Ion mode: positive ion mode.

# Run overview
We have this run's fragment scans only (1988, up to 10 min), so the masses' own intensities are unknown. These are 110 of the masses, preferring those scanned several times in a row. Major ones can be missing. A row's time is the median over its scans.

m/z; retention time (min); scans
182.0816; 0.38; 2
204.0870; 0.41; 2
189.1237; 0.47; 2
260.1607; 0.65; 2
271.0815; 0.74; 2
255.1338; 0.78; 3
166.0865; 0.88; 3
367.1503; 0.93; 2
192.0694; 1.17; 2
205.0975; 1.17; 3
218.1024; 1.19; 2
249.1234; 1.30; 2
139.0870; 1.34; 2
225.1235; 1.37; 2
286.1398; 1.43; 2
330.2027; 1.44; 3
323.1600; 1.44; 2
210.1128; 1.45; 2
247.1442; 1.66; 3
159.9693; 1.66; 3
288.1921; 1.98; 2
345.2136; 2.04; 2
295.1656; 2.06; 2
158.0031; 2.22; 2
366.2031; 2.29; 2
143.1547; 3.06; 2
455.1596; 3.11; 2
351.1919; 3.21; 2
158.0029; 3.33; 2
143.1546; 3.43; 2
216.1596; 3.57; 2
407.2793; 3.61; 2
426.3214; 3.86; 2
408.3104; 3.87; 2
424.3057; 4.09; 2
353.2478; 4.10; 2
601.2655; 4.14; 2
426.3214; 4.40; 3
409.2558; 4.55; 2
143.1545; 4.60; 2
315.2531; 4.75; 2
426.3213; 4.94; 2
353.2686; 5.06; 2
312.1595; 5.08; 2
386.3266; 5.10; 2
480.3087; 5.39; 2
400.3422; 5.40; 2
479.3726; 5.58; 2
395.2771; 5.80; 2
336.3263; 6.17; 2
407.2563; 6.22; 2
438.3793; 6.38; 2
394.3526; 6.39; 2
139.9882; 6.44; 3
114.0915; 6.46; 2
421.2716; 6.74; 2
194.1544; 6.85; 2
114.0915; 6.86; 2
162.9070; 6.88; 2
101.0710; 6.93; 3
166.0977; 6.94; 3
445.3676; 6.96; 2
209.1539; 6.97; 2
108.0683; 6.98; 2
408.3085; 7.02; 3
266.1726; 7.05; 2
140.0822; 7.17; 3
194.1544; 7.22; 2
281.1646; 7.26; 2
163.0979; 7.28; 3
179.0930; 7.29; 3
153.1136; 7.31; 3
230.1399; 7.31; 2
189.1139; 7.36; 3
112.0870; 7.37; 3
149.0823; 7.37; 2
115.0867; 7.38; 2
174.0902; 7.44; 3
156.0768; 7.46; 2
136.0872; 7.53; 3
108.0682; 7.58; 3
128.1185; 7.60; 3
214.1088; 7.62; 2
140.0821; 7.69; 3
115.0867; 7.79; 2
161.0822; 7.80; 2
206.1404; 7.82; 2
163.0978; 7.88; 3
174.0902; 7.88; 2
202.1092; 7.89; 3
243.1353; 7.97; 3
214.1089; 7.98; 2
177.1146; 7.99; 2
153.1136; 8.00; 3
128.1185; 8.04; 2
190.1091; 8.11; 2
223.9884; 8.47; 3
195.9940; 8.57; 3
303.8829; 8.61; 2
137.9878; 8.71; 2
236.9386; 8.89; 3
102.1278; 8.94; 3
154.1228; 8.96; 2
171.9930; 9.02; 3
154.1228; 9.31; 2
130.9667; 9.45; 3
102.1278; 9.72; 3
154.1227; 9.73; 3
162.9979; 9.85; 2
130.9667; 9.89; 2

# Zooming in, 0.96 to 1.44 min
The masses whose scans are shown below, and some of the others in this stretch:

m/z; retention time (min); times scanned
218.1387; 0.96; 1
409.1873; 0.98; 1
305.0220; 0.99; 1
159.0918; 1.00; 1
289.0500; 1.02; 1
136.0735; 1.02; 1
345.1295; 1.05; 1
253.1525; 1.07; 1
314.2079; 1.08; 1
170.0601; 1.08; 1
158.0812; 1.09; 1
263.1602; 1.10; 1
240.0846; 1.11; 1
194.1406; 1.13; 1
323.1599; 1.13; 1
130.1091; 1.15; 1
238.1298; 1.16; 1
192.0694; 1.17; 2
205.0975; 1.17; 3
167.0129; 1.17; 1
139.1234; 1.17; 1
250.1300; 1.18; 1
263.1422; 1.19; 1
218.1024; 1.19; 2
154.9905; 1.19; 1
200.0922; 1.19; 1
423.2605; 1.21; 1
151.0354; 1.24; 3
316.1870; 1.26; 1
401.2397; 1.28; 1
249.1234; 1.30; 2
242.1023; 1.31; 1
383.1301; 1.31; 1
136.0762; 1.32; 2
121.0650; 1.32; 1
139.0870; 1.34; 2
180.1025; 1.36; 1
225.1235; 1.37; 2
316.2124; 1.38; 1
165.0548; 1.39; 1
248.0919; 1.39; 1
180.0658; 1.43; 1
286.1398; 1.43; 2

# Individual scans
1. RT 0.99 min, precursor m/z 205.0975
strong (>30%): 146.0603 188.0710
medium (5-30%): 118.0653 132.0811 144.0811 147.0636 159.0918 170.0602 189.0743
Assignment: Tryptophan, C11H12N2O2, [M+H]+, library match (level 2). SMILES NC(Cc1c[nH]c2ccccc12)C(=O)O Ambiguous: O=C(O)CNCc1c[nH]c2ccccc12 fits too.

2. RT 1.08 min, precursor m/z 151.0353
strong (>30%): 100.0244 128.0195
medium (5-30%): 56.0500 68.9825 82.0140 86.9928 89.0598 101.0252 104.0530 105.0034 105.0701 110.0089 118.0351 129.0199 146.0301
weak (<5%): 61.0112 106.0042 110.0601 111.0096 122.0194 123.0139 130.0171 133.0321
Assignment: Reads as magnesium adduct ion (MgC5H7N2O2+).

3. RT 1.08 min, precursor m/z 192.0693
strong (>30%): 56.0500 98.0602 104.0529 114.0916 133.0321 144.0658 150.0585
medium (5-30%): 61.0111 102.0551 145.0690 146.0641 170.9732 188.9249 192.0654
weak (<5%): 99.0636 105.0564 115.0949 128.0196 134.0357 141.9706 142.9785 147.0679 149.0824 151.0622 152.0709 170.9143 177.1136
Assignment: Fragment formulas: 150.0585 C5H12NO2S+, 144.0658 C6H10NO3+, 114.0916 C6H12NO+, 104.0529 C4H10NS+, 98.0602 C5H8NO+, 56.0500 C3H6N+. Putatively N-acetyl-dl-methionine (C7H13NO3S, [M+H]+): CSCCC(NC(C)=O)C(=O)O The isomer CCCC(=O)NC(CS)C(=O)O fits about as well.

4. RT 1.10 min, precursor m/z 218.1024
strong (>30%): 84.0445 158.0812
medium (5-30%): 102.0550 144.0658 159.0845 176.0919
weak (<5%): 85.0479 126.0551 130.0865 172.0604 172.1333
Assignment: Fragment formulas: 176.0919 C7H14NO4+, 172.0604 C7H10NO4+, 158.0812 C7H12NO3+, 144.0658 C6H10NO3+, 102.0550 C4H8NO2+, 84.0445 C4H6NO+. Ion formula C9H16NO5+; adduct and structure open.

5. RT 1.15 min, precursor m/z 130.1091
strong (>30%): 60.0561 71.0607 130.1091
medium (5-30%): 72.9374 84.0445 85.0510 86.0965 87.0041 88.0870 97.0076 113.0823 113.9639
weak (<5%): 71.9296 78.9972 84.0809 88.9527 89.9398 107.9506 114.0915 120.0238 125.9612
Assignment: Ion C4H12N5+, likely [M+H]+ of C4H11N5; structure open. Likely class: Organonitrogen compounds.

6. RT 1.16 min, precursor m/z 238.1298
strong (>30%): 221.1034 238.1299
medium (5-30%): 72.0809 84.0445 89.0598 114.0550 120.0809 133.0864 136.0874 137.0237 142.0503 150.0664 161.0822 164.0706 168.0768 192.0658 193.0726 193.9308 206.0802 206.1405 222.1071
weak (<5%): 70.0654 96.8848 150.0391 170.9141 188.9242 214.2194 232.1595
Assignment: Formula only (level 4): ion C10H16N5O2+; adduct uncertain.

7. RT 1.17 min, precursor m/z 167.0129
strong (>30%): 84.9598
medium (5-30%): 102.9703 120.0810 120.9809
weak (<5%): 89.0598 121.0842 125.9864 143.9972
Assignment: Reads as calcium adduct ion (CaC5H7N2O2+).

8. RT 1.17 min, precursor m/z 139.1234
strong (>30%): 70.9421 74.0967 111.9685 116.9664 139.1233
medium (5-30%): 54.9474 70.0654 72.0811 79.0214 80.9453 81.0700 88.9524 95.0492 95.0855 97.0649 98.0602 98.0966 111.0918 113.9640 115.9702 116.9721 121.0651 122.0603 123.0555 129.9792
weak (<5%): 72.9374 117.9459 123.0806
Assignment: Best ion formula, uncertain: C8H15N2+. The call may need more than this one scan. Much of the strong signal is not assigned to this ion.

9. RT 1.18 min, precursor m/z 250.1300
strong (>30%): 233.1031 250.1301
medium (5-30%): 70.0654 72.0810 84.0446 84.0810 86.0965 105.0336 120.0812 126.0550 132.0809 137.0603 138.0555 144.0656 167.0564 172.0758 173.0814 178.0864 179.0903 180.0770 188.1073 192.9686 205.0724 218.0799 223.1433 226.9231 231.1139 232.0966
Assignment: Peaks explained: 233.1031 C11H13N4O2+, 205.0724 C9H9N4O2+, 137.0603 C8H9O2+, 86.0965 C5H12N+, 84.0810 C5H10N+, 72.0810 C4H10N+. Best ion formula, uncertain: C11H16N5O2+.

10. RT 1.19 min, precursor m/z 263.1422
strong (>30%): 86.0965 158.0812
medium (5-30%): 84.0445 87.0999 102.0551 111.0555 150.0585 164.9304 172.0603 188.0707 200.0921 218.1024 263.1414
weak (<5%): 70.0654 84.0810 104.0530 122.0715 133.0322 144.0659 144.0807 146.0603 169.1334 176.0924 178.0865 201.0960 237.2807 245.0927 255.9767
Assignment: Peaks explained: 158.0812 C7H12NO3+, 150.0585 C5H12NO2S+, 86.0965 C5H12N+. Ion C11H23N2O3S+, likely [M+H]+ of C11H22N2O3S; structure open.
Structure candidates for C11H22N2O3S [M+H]+, most likely first: H-Ile-Met-OH, CCC(C)C(N)C(=O)NC(CCSC)C(=O)O: 9% | CCCCC(N)C(=O)NC(CCSC)C(=O)O: 5% | Leu-met, CSCCC(NC(=O)C(N)CC(C)C)C(=O)O: 4% | none of these: 82%

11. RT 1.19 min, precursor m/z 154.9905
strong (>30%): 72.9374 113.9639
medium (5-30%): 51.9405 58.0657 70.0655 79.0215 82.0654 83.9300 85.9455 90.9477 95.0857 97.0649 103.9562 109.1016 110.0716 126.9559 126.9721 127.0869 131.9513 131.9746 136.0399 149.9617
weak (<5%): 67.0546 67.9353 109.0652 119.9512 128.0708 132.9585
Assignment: Reads as inorganic or metal-containing ion.

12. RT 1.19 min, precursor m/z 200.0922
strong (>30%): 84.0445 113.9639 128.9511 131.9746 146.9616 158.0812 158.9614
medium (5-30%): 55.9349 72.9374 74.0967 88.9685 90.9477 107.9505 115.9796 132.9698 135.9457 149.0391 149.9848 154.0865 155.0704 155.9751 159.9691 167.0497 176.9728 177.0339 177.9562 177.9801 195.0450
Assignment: Neutral losses: C2H2O to 158.0812, CH3NO to 155.0704, CH2O2 to 154.0865. Best ion formula, uncertain: C9H14NO4+. A better scan would help confirm this. Much of the strong signal is not assigned to this ion.

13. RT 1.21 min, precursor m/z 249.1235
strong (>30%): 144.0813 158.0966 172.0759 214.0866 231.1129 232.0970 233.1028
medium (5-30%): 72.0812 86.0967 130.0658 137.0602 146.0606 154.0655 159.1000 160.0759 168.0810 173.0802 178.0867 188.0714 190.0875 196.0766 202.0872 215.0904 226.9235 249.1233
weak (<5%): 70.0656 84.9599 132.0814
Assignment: Ion C13H17N2O3+, likely [M+H]+ of C13H16N2O3; structure open.
Structure candidates for C13H16N2O3 [M+H]+, most likely first: 2-amino-3-[2-(2-hydroxyethyl)-1H-indol-3-yl]propanoic acid, NC(Cc1c(CCO)[nH]c2ccccc12)C(=O)O: 19% | NC(CC12OCCC1Nc1ccccc12)C(=O)O: 3% | NC(CC12CCOC1Nc1ccccc12)C(=O)O: 3% | none of these: 75%

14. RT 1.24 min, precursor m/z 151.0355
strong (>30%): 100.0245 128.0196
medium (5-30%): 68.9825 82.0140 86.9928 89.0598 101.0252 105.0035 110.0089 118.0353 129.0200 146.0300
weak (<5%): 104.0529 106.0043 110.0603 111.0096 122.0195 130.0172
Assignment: Reads as magnesium adduct ion (MgC5H7N2O2+).

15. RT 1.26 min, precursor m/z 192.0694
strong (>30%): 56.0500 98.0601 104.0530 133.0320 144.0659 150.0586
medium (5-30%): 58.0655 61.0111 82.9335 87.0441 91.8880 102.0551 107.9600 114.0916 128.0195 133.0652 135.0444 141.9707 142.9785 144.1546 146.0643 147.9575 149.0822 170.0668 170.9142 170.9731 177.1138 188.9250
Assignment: [M+H]+ of C7H13NO3S. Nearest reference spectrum N-acetyl-dl-methionine, CSCCC(NC(C)=O)C(=O)O; the fit is partial, so an isomer is as likely. Ambiguous: CCCC(=O)NC(CS)C(=O)O fits too.

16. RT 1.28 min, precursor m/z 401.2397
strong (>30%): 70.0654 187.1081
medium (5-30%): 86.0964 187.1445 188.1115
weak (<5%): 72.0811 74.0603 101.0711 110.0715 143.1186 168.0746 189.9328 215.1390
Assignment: Peaks explained: 187.1081 C8H15N2O3+, 70.0654 C4H8N+. Ion C18H33N4O6+, likely [M+H]+ of C18H32N4O6; structure open.
Structure candidates for C18H32N4O6 [M+H]+, most likely first: CCC(C)C(NC(=O)C(N)C(C)O)C(=O)N1CCCC1C(=O)NC(C)C(=O)O (in silico): 8% | CC(C)CC(NC(=O)C(N)C(C)O)C(=O)N1CCCC1C(=O)NC(C)C(=O)O (in silico): 6% | none of these: 86%

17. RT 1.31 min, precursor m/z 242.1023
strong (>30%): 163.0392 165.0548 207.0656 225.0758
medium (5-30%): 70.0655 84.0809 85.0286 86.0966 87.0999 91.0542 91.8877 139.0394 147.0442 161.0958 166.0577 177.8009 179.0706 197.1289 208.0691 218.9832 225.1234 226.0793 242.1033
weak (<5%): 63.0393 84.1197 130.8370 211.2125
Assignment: Ion formula C11H16NO5+; adduct and structure open.

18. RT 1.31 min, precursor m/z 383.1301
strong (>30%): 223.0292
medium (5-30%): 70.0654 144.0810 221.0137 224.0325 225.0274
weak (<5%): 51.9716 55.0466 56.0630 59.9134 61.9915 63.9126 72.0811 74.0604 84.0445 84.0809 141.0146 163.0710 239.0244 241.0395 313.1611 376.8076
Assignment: Low-mass fragments fit 144.0810 C10H10N+, 70.0654 C4H8N+.

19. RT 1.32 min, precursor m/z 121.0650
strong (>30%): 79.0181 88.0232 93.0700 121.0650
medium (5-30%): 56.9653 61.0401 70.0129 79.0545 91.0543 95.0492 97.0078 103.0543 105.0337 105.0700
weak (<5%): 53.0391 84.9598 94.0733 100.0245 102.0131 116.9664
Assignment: Ion formula C8H9O+; adduct and structure open. May be an in-source fragment.

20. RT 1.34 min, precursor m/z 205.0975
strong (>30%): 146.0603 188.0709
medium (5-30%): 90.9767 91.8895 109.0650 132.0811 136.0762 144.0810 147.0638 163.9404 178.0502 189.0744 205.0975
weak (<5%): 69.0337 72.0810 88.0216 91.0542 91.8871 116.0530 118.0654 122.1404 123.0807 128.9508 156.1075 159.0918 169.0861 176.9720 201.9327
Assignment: Tentative: Tryptophan (C11H12N2O2, [M+H]+), NC(Cc1c[nH]c2ccccc12)C(=O)O, or a close isomer. Ambiguous: O=C(O)CNCc1c[nH]c2ccccc12 fits too.

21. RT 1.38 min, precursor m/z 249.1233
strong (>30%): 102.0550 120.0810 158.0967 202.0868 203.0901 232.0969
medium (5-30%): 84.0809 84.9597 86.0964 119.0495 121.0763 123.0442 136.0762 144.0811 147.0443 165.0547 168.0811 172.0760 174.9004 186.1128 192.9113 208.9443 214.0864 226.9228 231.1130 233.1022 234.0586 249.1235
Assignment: Assigned product ions: 232.0969 C13H14NO3+, 202.0868 C12H12NO2+, 120.0810 C8H10N+. Ion formula C13H17N2O3+; adduct and structure open.

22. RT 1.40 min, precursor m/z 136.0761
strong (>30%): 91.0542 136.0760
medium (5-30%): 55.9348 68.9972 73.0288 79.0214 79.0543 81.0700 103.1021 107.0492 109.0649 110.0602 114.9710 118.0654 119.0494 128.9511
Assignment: Fragments: 119.0494 C8H7O+, 110.0602 C6H8NO+, 109.0649 C7H9O+, 91.0542 C7H7+. Ion formula C8H10NO+; adduct and structure open. May be an in-source fragment.

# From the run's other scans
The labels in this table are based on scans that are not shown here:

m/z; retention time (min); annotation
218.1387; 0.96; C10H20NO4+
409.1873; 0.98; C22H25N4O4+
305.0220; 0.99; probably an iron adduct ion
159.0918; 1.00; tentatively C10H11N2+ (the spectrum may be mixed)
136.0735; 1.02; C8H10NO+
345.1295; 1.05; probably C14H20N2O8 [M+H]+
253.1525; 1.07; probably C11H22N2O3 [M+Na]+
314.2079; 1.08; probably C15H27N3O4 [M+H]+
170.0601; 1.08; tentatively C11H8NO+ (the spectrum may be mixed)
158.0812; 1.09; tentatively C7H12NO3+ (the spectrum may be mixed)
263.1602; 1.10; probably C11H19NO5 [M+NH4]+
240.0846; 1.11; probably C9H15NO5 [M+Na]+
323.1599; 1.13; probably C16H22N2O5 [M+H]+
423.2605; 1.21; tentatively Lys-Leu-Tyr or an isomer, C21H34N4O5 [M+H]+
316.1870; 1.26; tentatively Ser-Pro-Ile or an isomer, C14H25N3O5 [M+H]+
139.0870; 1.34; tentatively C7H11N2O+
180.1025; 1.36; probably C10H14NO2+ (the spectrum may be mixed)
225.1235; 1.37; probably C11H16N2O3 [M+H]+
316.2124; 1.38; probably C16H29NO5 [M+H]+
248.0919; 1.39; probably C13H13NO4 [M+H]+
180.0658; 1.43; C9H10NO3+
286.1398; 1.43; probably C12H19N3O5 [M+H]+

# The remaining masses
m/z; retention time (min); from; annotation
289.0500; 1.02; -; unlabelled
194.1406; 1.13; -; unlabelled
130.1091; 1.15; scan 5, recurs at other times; probably C4H11N5 [M+H]+ (perhaps background, or a peak's tail)
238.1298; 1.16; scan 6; C10H16N5O2+
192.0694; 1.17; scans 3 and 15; putatively N-acetyl-dl-methionine or an isomer, C7H13NO3S [M+H]+
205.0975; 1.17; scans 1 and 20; putatively Tryptophan or an isomer, C11H12N2O2 [M+H]+
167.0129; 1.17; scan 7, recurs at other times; probably a calcium adduct ion (perhaps background, or a peak's tail)
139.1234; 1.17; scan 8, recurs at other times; tentatively C8H15N2+ (the spectrum may be mixed) (perhaps background, or a peak's tail)
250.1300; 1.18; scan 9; tentatively C11H16N5O2+
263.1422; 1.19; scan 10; probably C11H22N2O3S [M+H]+
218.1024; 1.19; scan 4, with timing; probably [M+H]+ of the molecule that gives 240.0846 (C9H15NO5)
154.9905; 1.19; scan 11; probably an inorganic or metal-containing ion
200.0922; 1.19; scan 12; tentatively C9H14NO4+ (the spectrum may be mixed)
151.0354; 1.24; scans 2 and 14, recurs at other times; probably a magnesium adduct ion (perhaps background, or a peak's tail)
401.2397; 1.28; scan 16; probably C18H32N4O6 [M+H]+
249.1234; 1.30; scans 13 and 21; probably C13H16N2O3 [M+H]+
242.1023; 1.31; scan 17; C11H16NO5+
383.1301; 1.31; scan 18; unlabelled
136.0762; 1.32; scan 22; C8H10NO+
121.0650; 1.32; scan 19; C8H9O+
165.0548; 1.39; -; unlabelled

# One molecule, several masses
- At 1.11 min, 2 masses probably come from one molecule, C9H15NO5: 240.0846 [M+Na]+ and 218.1024 [M+H]+.